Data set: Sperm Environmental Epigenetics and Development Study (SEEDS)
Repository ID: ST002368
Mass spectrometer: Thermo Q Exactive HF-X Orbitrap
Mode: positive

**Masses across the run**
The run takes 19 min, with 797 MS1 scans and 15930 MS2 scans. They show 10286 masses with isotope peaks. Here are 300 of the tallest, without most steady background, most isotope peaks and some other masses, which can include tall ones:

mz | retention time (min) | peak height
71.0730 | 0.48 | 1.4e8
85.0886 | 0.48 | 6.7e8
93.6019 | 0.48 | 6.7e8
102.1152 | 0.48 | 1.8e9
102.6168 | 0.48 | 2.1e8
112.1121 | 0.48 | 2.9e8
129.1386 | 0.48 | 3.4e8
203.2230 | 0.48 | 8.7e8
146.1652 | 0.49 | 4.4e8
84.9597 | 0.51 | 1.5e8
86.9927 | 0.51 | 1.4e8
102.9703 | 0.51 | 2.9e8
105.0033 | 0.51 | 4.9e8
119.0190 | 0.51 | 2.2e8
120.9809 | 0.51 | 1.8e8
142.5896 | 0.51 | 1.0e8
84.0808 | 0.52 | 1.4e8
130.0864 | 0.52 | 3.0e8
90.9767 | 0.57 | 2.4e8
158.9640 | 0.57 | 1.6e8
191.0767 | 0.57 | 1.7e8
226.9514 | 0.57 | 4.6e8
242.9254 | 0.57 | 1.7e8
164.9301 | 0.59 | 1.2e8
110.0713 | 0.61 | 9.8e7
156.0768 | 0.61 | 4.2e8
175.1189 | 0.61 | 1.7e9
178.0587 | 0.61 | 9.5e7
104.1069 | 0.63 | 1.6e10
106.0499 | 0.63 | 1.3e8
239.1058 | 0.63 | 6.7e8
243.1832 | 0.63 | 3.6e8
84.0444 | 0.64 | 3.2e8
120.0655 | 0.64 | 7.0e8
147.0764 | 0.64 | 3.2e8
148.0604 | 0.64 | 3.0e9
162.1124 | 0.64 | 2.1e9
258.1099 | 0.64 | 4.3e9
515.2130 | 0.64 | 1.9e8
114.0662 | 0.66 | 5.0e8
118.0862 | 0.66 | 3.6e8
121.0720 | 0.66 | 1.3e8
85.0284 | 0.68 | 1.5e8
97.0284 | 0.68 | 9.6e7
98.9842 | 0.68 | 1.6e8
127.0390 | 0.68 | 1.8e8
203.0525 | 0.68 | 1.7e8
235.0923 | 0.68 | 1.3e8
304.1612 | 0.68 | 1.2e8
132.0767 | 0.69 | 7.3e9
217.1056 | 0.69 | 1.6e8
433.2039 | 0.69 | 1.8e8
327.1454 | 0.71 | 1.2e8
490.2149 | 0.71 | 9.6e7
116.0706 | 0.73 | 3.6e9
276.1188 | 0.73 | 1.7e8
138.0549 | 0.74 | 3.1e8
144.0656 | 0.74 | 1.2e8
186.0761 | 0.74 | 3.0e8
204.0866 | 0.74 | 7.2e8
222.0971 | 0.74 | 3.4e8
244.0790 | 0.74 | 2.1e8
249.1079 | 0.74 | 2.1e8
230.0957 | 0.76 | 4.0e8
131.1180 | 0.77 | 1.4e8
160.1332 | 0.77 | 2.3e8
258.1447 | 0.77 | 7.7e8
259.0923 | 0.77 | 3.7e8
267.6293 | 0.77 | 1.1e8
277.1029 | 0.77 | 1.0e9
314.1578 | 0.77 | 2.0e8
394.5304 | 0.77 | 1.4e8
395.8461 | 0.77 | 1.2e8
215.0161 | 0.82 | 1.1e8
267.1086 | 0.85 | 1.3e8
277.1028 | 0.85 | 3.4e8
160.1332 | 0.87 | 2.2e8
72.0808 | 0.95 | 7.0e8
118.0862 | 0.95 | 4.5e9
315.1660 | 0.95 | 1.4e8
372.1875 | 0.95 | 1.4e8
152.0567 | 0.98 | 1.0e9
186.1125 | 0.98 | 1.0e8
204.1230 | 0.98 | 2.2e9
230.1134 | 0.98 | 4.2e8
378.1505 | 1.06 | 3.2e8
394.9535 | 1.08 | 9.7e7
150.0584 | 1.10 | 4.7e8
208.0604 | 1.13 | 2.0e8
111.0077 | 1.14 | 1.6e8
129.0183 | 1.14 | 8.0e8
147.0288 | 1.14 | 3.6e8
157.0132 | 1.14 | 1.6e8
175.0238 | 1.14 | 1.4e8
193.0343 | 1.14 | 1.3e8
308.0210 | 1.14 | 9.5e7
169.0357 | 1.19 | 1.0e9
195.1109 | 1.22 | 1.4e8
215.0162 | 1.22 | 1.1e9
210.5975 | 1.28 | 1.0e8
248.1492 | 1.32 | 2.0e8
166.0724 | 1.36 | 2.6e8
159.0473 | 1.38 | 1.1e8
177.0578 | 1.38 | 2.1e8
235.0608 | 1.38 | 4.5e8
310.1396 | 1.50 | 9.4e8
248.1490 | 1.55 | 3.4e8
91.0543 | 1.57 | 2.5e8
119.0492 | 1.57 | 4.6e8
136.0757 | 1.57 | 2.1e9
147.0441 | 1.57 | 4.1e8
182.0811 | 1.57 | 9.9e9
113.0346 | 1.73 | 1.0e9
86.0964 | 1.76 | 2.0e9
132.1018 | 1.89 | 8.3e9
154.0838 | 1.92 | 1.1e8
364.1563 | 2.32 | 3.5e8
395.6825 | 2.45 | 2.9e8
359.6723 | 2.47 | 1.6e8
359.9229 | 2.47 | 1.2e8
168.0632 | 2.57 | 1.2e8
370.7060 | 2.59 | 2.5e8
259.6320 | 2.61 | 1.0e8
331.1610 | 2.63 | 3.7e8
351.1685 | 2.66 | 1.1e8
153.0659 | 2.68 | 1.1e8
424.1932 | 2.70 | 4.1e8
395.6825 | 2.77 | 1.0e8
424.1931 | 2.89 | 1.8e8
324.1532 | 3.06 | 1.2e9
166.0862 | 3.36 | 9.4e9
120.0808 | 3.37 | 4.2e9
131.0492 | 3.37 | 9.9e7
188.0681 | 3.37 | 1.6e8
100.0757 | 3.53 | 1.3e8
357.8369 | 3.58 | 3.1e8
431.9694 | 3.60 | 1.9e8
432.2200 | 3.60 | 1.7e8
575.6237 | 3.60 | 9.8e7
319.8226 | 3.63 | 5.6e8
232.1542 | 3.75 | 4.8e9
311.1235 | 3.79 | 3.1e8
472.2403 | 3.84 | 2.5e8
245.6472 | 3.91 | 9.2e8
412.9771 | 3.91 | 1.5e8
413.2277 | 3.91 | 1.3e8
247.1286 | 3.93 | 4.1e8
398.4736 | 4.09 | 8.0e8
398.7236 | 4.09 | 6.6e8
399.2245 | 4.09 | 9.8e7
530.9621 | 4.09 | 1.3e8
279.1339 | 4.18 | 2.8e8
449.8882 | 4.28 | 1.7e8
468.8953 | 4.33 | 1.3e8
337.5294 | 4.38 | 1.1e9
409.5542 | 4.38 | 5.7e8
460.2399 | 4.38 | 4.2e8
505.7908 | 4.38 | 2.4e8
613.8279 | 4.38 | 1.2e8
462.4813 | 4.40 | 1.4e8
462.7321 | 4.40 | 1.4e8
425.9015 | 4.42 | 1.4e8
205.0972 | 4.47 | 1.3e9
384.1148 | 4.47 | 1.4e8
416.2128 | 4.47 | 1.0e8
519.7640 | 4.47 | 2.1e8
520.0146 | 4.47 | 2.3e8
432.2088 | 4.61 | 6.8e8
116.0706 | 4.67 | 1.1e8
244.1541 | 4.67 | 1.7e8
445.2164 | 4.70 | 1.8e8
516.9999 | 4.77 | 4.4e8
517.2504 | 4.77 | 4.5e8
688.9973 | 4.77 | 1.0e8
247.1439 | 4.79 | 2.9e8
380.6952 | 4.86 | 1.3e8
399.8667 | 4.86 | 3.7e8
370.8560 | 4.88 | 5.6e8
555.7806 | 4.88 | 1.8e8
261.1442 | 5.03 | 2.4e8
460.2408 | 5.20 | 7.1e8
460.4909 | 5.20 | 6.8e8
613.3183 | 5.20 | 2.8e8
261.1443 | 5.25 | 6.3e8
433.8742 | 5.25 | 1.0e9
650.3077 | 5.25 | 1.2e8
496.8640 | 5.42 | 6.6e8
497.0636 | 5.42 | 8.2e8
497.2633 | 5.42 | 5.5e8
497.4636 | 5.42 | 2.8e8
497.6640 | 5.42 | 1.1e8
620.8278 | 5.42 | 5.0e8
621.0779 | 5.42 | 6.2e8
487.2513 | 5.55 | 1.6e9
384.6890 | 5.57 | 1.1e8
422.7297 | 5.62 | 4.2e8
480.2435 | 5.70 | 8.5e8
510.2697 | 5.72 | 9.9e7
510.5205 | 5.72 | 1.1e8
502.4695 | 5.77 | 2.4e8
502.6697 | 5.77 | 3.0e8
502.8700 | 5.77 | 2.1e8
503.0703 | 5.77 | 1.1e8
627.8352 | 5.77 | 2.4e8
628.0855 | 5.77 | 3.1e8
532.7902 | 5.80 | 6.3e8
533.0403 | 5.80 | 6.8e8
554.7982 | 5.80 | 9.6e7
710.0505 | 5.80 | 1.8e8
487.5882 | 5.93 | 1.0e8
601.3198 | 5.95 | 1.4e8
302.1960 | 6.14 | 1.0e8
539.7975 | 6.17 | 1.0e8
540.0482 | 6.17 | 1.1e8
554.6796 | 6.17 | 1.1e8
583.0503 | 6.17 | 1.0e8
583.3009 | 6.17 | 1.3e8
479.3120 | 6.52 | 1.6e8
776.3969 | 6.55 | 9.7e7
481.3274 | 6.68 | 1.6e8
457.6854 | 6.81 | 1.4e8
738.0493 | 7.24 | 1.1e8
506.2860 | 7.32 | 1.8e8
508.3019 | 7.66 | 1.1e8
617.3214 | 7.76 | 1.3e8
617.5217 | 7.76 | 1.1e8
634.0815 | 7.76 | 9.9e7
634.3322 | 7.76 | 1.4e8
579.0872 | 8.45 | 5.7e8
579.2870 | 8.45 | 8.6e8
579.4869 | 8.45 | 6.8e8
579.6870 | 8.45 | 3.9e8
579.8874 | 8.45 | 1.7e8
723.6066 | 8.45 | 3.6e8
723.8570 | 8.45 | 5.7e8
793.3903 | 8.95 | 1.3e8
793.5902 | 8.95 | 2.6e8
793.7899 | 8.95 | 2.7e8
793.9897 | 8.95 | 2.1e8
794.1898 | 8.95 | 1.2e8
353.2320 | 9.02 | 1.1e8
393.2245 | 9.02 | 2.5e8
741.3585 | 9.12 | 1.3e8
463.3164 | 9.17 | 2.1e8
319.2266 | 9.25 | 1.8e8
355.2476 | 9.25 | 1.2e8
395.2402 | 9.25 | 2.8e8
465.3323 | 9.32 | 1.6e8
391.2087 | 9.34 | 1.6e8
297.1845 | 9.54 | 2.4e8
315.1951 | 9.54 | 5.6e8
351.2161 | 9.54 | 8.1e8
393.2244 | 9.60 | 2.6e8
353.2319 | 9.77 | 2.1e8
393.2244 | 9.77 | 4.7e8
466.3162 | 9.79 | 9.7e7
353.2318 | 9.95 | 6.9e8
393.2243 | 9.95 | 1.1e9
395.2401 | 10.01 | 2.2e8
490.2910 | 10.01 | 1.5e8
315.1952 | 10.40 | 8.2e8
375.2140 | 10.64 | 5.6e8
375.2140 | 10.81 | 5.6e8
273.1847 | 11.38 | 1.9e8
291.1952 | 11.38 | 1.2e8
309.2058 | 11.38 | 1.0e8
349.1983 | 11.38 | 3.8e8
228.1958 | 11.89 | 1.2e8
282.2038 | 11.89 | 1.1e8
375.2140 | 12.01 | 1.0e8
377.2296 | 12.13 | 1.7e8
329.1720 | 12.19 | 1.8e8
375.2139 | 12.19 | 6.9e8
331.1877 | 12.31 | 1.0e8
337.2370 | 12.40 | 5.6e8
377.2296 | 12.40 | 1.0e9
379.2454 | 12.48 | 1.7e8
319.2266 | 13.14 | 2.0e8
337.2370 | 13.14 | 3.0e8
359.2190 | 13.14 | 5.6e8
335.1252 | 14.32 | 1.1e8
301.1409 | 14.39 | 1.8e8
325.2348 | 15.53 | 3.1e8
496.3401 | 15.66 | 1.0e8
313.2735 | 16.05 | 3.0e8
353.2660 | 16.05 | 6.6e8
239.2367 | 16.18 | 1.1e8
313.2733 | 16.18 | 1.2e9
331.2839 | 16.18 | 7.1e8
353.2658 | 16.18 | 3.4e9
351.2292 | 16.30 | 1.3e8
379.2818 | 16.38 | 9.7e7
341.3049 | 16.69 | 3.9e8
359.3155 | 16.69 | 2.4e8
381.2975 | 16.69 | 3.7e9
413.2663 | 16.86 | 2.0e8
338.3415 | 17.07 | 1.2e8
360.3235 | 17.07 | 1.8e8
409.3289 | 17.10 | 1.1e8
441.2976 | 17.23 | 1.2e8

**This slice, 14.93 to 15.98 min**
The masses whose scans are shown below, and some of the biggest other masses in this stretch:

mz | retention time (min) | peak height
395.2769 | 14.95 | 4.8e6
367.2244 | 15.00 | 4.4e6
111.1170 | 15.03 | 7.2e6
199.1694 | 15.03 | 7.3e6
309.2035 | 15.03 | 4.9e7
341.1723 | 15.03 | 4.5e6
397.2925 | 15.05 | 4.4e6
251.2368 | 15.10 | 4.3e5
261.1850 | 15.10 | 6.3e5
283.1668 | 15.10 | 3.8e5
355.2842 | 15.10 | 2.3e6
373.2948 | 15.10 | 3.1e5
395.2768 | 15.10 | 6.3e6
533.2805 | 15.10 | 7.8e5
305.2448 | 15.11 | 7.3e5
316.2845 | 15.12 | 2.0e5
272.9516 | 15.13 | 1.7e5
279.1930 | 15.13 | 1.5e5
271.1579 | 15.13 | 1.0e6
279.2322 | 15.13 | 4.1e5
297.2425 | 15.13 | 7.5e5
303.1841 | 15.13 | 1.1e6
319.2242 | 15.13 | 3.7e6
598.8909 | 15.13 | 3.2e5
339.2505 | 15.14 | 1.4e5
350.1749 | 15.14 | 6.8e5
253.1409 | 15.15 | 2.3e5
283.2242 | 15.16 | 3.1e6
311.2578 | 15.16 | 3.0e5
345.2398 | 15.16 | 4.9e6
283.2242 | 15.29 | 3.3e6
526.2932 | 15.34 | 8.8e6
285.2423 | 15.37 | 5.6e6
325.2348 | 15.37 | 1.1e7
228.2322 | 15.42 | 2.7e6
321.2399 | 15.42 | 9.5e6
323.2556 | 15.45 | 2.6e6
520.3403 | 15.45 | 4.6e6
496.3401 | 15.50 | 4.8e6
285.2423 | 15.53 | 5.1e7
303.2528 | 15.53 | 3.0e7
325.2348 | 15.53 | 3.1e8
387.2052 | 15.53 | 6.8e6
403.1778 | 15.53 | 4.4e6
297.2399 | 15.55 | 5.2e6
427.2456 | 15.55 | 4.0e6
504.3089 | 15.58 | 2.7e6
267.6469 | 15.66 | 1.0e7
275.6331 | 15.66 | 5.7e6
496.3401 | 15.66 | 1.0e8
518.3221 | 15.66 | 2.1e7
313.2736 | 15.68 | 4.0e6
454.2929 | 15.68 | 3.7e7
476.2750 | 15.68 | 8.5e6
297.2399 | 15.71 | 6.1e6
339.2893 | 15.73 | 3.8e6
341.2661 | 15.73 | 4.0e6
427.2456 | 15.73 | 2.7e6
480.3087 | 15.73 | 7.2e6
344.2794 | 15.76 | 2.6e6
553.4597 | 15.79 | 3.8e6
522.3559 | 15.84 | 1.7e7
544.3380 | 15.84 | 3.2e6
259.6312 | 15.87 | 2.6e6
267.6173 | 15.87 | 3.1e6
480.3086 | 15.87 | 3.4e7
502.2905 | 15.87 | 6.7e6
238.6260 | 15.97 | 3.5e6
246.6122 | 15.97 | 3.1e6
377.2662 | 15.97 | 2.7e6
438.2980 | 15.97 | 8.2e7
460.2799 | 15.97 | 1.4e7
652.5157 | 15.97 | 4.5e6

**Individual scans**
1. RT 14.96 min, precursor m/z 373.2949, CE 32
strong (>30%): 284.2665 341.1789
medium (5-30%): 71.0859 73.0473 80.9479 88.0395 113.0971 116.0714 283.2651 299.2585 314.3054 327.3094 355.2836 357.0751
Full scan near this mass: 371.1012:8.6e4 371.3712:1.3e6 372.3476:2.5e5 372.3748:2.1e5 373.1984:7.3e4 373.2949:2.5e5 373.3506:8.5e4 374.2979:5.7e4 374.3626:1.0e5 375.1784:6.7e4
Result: Best ion formula, uncertain: C21H41O5+. A better scan would help confirm this.

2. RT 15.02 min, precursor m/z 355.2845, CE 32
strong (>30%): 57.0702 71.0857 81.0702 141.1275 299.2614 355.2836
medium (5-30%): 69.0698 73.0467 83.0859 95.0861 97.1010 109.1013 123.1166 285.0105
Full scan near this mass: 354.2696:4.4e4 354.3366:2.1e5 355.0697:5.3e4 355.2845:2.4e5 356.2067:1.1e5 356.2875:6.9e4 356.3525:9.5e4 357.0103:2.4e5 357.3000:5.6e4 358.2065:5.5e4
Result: Ion formula C21H39O4+; adduct and structure open. (p = 0.99).
Assigned peaks: 57.0702 C4H9+; 69.0698 C5H9+; 71.0857 C5H11+; 81.0702 C6H9+; 83.0859 C6H11+; 95.0861 C7H11+; 97.1010 C7H13+; 109.1013 C8H13+; 123.1166 C9H15+; 141.1275 C9H17O+; 355.2836 precursor

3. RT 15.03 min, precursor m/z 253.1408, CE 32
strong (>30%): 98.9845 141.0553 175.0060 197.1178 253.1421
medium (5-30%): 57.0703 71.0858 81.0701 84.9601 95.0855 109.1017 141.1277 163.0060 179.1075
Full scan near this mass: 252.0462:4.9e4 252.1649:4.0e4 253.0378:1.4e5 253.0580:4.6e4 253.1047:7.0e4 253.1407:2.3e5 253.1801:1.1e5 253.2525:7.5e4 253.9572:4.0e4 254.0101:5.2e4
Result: Best ion formula, uncertain: C12H22NaO4+. The call may need more than this one scan. (p = 0.70) The spectrum may be mixed.
Assigned peaks: 57.0703 C4H9+ loss of C8H13NaO4; 71.0858 C5H11+ loss of C7H11NaO4; 81.0701 C6H9+ loss of C6H13NaO4; 95.0855 C7H11+ loss of C5H11NaO4; 109.1017 C8H13+ loss of C4H9NaO4; 141.0553 C7H9O3+; 141.1277 C9H17O+ loss of C3H5NaO3; 179.1075 C11H15O2+; 197.1178 C11H17O3+; 253.1421 precursor

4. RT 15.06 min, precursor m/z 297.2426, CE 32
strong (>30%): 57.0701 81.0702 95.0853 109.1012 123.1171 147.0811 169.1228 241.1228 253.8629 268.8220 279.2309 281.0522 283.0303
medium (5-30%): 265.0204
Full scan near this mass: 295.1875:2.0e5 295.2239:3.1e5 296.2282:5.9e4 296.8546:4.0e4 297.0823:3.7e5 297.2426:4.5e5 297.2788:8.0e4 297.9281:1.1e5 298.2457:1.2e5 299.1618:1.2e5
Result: C18H33O3+; most likely C18H32O3 as [M+H]+. No structure assigned. The spectrum may be mixed.

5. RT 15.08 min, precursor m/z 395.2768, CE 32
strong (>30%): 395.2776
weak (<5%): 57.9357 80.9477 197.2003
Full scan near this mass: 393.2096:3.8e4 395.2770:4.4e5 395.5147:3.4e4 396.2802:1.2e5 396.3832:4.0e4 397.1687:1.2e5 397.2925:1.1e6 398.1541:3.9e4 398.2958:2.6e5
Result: Best ion formula, uncertain: C21H40NaO5+. This ion alone may not settle the call.

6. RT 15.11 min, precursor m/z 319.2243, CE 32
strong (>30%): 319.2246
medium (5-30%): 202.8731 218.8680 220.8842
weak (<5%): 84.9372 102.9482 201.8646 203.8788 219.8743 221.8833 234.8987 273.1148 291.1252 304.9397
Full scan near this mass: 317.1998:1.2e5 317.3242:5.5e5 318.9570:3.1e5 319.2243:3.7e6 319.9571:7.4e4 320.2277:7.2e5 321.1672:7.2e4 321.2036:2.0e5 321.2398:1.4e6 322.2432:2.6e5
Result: Comes out with scan 4, and the two masses fit one molecule, C18H32O3, as [M+H]+ there and [M+Na]+ here. The ion is then C18H32NaO3+.

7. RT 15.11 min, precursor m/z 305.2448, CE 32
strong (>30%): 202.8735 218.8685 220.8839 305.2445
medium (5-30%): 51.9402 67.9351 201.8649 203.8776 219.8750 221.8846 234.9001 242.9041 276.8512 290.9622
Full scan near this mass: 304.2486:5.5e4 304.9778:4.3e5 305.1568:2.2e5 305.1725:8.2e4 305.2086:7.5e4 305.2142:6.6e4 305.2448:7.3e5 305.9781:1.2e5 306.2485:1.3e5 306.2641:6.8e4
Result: Ion formula C18H34NaO2+; adduct and structure open. This ion alone may not settle the call. Much of the strong signal is not assigned to this ion. The spectrum may be mixed.

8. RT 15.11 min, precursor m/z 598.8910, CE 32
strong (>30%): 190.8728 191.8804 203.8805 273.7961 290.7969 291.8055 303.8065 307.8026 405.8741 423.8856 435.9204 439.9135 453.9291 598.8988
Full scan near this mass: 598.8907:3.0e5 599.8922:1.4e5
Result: Reads as inorganic or metal-containing ion. (p = 0.80)

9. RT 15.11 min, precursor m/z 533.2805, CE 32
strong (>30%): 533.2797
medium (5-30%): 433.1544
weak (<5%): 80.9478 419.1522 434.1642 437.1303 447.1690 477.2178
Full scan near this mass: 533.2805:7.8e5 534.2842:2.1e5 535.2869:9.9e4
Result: C35H37N2O3+; most likely C35H36N2O3 as [M+H]+. No structure assigned. (p = 0.94). Class: Benzopyrans.
Assigned peaks: 419.1522 C28H21NO3+•; 433.1544 C28H21N2O3+ loss of C7H16; 447.1690 C29H23N2O3+ loss of C6H14; 477.2178 C31H29N2O3+ loss of C4H8; 533.2797 precursor

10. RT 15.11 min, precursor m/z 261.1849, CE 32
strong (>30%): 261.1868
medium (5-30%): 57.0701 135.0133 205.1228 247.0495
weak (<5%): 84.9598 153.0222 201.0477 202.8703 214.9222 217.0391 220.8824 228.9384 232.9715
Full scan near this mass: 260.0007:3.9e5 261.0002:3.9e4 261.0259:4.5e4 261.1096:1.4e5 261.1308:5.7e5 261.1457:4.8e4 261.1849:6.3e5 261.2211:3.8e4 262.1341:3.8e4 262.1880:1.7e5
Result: Ion formula C17H25O2+; adduct and structure open. A better scan would help confirm this. The spectrum may be mixed.

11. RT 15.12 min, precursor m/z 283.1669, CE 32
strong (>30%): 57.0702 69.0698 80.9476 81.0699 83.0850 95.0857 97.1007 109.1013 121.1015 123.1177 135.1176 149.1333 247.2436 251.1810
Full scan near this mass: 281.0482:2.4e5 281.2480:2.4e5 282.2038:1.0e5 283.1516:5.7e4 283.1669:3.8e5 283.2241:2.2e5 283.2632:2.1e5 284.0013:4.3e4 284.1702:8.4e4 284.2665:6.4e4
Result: Ion formula C17H24NaO2+; adduct and structure open. This ion alone may not settle the call. (p = 0.96).
Assigned peaks: 57.0702 C4H9+; 69.0698 C5H9+; 81.0699 C6H9+; 83.0850 C6H11+; 95.0857 C7H11+ loss of C10H13NaO2; 97.1007 C7H13+ loss of C10H11NaO2; 109.1013 C8H13+ loss of C9H11NaO2; 121.1015 C9H13+ loss of C8H11NaO2; 123.1177 C9H15+ loss of C8H9NaO2; 135.1176 C10H15+ loss of C7H9NaO2; 149.1333 C11H17+ loss of C6H7NaO2

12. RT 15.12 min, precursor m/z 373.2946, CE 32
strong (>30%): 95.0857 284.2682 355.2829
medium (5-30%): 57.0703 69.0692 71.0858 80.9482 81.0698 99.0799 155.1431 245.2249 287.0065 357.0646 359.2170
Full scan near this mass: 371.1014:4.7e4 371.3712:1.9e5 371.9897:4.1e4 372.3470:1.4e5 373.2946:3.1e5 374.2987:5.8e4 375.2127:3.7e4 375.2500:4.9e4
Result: Best ion formula, uncertain: C21H41O5+.

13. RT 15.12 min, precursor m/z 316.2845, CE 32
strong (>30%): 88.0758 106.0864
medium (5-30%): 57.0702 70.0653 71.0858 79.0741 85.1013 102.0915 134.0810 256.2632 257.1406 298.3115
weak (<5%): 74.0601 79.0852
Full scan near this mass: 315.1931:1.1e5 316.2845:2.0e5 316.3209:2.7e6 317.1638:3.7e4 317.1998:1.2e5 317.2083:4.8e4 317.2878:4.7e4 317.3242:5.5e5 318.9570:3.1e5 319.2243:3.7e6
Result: C18H38NO3+; most likely C18H37NO3 as [M+H]+. No structure assigned. (p = 0.70) The spectrum may be mixed.
Structure candidates for C18H37NO3 [M+H]+, most likely first: N,N-bis(2-hydroxyethyl)tetradecanamide, CCCCCCCCCCCCCC(=O)N(CCO)CCO, p=25%; not listed, p=75%
Assigned peaks: 57.0702 C4H9+; 70.0653 C4H8N+; 71.0858 C5H11+; 74.0601 C3H8NO+; 85.1013 C6H13+; 88.0758 C4H10NO+; 102.0915 C5H12NO+; 106.0864 C4H12NO2+; 134.0810 C5H12NO3+ loss of C13H26; 256.2632 C16H34NO+ loss of C2H4O2

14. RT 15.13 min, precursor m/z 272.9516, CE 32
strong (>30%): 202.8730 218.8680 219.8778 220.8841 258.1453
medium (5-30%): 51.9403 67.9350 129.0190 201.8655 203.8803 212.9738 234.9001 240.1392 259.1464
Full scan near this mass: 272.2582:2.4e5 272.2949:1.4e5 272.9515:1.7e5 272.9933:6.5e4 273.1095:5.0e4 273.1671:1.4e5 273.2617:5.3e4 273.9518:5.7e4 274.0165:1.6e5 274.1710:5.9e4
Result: Reads as inorganic or metal-containing ion. (p = 0.80) The spectrum may be mixed.

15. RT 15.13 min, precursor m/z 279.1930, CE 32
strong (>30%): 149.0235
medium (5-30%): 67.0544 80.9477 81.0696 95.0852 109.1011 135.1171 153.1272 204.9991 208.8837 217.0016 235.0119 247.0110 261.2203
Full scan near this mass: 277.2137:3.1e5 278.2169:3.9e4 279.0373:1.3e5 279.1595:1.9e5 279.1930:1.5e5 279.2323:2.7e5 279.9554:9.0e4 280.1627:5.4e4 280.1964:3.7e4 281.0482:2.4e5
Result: Low-mass fragments fit 153.1272 C10H17O+, 109.1011 C8H13+, 95.0852 C7H11+, 81.0696 C6H9+, 67.0544 C5H7+. Formula: undetermined. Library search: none. The spectrum may be mixed.

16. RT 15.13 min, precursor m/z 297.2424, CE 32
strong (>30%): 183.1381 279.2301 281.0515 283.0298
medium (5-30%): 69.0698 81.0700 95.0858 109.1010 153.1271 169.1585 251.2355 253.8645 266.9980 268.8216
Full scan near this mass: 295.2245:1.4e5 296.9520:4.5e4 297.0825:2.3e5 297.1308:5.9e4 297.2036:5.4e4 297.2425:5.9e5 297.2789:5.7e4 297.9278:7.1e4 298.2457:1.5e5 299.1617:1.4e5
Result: Ion formula C18H33O3+; adduct and structure open. (p = 1.00).
Assigned peaks: 69.0698 C5H9+; 81.0700 C6H9+; 95.0858 C7H11+; 109.1010 C8H13+ loss of C10H20O3; 153.1271 C10H17O+ loss of C8H16O2; 169.1585 C11H21O+ loss of C7H12O2; 183.1381 C11H19O2+ loss of C7H14O

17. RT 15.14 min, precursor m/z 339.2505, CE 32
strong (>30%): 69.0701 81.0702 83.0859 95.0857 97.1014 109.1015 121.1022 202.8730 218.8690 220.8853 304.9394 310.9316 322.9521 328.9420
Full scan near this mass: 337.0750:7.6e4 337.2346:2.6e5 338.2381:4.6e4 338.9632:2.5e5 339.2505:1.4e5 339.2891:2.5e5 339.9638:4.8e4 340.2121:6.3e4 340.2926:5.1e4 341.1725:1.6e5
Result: Best ion formula, uncertain: C18H36NaO4+. May be an in-source fragment. The spectrum may be mixed.

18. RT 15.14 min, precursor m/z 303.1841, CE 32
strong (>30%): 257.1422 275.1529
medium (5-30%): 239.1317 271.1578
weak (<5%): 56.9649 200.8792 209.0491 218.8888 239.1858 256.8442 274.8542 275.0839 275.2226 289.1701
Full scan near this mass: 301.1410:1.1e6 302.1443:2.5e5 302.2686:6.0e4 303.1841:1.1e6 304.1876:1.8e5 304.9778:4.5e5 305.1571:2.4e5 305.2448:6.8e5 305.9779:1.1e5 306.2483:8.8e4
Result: Reads as metal adduct ion. (p = 0.65)

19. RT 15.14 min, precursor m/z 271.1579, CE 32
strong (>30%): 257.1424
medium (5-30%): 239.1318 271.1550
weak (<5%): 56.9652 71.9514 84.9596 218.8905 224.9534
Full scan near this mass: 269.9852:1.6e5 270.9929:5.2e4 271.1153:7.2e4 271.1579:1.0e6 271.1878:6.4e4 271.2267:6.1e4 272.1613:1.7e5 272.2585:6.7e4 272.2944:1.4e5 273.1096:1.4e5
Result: Probably not a sample metabolite as such: calcium adduct ion, CaC13H27O3+. (p = 0.82)

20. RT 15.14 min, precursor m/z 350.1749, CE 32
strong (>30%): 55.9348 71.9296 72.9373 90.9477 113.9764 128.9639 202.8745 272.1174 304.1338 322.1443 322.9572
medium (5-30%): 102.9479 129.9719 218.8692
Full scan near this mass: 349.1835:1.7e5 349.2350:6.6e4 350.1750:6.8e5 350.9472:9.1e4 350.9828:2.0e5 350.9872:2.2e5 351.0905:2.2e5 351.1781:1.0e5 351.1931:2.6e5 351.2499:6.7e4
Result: Probably not a sample metabolite as such: iron adduct ion, FeC15H34O5+. (p = 0.83)

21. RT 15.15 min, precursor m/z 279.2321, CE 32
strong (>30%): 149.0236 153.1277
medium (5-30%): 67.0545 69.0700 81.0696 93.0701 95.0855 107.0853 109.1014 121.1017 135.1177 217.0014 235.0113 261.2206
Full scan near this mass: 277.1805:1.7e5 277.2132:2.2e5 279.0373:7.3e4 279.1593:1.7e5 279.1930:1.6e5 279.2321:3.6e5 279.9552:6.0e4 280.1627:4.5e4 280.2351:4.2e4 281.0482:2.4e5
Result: Elutes with scan 4, and the two masses fit one molecule, C18H32O3, as [M+H]+ there and [M+H-H2O]+ here. From this scan alone: Low-mass fragments fit 153.1277 C10H17O+, 121.1017 C9H13+, 109.1014 C8H13+, 107.0853 C8H11+, 95.0855 C7H11+, 93.0701 C7H9+, 81.0696 C6H9+, 69.0700 C5H9+, 67.0545 C5H7+. Formula: undetermined. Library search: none. The spectrum may be mixed.

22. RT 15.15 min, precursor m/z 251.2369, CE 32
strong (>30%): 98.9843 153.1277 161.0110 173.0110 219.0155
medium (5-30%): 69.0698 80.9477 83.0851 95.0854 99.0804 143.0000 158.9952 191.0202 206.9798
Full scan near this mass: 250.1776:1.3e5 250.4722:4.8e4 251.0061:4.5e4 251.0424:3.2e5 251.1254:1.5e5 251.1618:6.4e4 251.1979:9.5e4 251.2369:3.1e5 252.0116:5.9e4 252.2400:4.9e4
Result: Ion formula C17H31O+; adduct and structure open. Much of the strong signal is not assigned to this ion. The spectrum may be mixed.

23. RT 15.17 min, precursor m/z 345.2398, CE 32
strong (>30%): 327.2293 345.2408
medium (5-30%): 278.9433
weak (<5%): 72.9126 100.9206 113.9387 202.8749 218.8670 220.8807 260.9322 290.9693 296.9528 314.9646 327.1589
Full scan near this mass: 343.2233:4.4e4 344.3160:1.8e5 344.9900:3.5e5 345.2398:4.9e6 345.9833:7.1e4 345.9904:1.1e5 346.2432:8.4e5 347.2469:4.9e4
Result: Precursor loses H2O to 327.2293. Candidate ion formulas, none certain: C20H34NaO3+ 0.22. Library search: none.

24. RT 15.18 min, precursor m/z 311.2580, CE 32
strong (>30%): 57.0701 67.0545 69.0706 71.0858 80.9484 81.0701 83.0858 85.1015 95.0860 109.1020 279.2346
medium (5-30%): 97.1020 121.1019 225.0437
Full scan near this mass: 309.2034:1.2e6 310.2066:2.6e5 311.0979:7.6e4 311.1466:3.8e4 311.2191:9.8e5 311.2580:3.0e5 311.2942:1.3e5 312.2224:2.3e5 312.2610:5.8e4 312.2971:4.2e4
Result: Ion formula C19H35O3+; adduct and structure open. (p = 1.00).
Assigned peaks: 57.0701 C4H9+; 67.0545 C5H7+; 69.0706 C5H9+; 71.0858 C5H11+; 81.0701 C6H9+; 83.0858 C6H11+; 85.1015 C6H13+; 95.0860 C7H11+; 97.1020 C7H13+; 109.1020 C8H13+; 121.1019 C9H13+ loss of C10H22O3

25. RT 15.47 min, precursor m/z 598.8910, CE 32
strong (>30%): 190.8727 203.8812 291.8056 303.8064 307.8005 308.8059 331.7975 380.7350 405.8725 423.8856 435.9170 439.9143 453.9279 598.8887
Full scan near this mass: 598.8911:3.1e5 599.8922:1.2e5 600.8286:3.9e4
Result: Reads as inorganic or metal-containing ion. (p = 0.80)

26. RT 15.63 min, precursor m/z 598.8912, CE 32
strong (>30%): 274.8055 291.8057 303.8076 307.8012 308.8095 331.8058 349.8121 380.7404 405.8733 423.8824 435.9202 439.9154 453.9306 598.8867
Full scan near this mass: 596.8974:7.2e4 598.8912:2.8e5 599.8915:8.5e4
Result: Reads as inorganic or metal-containing ion. (p = 0.80)

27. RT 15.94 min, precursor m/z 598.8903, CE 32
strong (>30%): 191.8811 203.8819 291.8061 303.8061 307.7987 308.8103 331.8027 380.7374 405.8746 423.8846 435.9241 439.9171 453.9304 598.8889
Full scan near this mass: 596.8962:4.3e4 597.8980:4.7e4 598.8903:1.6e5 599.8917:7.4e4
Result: Reads as inorganic or metal-containing ion. (p = 0.80)

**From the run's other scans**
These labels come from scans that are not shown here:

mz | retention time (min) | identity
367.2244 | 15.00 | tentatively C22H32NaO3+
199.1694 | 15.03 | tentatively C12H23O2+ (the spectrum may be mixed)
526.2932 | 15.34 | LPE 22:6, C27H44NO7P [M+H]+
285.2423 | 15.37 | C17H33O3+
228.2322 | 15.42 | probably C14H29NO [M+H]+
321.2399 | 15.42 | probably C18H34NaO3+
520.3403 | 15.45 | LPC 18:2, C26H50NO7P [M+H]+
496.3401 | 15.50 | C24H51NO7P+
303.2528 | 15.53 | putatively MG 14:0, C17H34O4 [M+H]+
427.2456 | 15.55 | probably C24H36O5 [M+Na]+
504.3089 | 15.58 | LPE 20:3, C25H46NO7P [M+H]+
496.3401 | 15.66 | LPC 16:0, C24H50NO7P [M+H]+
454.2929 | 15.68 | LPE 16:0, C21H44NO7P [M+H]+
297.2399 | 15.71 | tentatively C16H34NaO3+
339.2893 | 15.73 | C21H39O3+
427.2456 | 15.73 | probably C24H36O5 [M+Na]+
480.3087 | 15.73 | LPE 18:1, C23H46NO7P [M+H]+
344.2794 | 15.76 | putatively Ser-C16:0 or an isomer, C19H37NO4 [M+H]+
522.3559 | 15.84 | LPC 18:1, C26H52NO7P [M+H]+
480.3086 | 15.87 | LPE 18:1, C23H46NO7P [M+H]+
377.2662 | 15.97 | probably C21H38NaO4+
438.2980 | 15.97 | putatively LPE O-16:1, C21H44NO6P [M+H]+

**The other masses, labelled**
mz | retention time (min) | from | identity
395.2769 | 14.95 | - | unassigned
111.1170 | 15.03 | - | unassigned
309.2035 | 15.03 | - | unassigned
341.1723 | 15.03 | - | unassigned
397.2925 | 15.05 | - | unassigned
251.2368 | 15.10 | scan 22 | probably C17H31O+ (the spectrum may be mixed)
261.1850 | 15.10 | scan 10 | probably C17H25O2+ (the spectrum may be mixed)
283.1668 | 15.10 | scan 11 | probably C17H24NaO2+
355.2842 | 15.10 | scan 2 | C21H39O4+
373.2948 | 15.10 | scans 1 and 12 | tentatively C21H41O5+
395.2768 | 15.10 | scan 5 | tentatively C21H40NaO5+
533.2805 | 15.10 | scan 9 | probably C35H36N2O3 [M+H]+
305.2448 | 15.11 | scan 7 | probably C18H34NaO2+ (the spectrum may be mixed)
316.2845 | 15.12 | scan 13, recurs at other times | probably C18H37NO3 [M+H]+ (the spectrum may be mixed) (perhaps background, or a peak's tail)
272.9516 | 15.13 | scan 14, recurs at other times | probably an inorganic or metal-containing ion (perhaps background, or a peak's tail)
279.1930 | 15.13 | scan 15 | unassigned
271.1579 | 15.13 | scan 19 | probably a calcium adduct ion
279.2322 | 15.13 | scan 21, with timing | probably [M+H-H2O]+ of the molecule that gives 297.2425 (C18H32O3)
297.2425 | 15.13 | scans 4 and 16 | probably C18H32O3 [M+H]+ (the spectrum may be mixed)
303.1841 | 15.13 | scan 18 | probably a metal adduct ion
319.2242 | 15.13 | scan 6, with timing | probably [M+Na]+ of the molecule that gives 297.2425 (C18H32O3)
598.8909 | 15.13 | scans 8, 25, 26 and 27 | probably an inorganic or metal-containing ion
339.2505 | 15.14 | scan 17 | tentatively C18H36NaO4+ (the spectrum may be mixed)
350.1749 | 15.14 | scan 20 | probably an iron adduct ion
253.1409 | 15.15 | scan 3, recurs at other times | tentatively C12H22NaO4+ (the spectrum may be mixed) (perhaps background, or a peak's tail)
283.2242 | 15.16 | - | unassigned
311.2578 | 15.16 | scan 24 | C19H35O3+
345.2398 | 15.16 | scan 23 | unassigned
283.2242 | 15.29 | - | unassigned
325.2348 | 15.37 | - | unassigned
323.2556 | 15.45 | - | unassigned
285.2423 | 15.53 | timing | probably [M+H-H2O]+ of the molecule that gives 303.2528 (putatively MG 14:0)
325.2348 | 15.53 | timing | probably [M+Na]+ of the molecule that gives 303.2528 (putatively MG 14:0)
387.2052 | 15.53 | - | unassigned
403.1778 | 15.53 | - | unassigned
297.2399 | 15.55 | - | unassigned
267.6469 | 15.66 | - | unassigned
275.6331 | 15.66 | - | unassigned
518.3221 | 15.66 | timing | probably [M+Na]+ of the molecule that gives 496.3401 (LPC 16:0)
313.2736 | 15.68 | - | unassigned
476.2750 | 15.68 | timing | probably [M+Na]+ of the molecule that gives 454.2929 (LPE 16:0)
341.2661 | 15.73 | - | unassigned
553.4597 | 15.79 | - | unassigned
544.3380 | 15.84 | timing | probably [M+Na]+ of the molecule that gives 522.3559 (LPC 18:1)
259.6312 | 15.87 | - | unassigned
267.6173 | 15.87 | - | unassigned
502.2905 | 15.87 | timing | probably [M+Na]+ of the molecule that gives 480.3086 (LPE 18:1)
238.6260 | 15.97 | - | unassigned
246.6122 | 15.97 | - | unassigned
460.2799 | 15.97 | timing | probably [M+Na]+ of the molecule that gives 438.2980 (putatively LPE O-16:1)
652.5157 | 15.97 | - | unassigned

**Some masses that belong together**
- At 15.13 min, 3 masses probably come from one molecule, C18H32O3: 297.2425 [M+H]+, 319.2242 [M+Na]+ and 279.2322 [M+H-H2O]+.
- At 15.53 min, 3 masses probably come from one molecule, putatively MG 14:0 (C17H34O4): 303.2528 [M+H]+, 325.2348 [M+Na]+ and 285.2423 [M+H-H2O]+.
- At 15.66 min, 2 masses probably come from one molecule, LPC 16:0 (C24H50NO7P): 496.3401 [M+H]+ and 518.3221 [M+Na]+.
- At 15.68 min, 2 masses probably come from one molecule, LPE 16:0 (C21H44NO7P): 454.2929 [M+H]+ and 476.2750 [M+Na]+.
- At 15.84 min, 2 masses probably come from one molecule, LPC 18:1 (C26H52NO7P): 522.3559 [M+H]+ and 544.3380 [M+Na]+.
- At 15.87 min, 2 masses probably come from one molecule, LPE 18:1 (C23H46NO7P): 480.3086 [M+H]+ and 502.2905 [M+Na]+.
- At 15.97 min, 2 masses probably come from one molecule, putatively LPE O-16:1 (C21H44NO6P): 438.2980 [M+H]+ and 460.2799 [M+Na]+.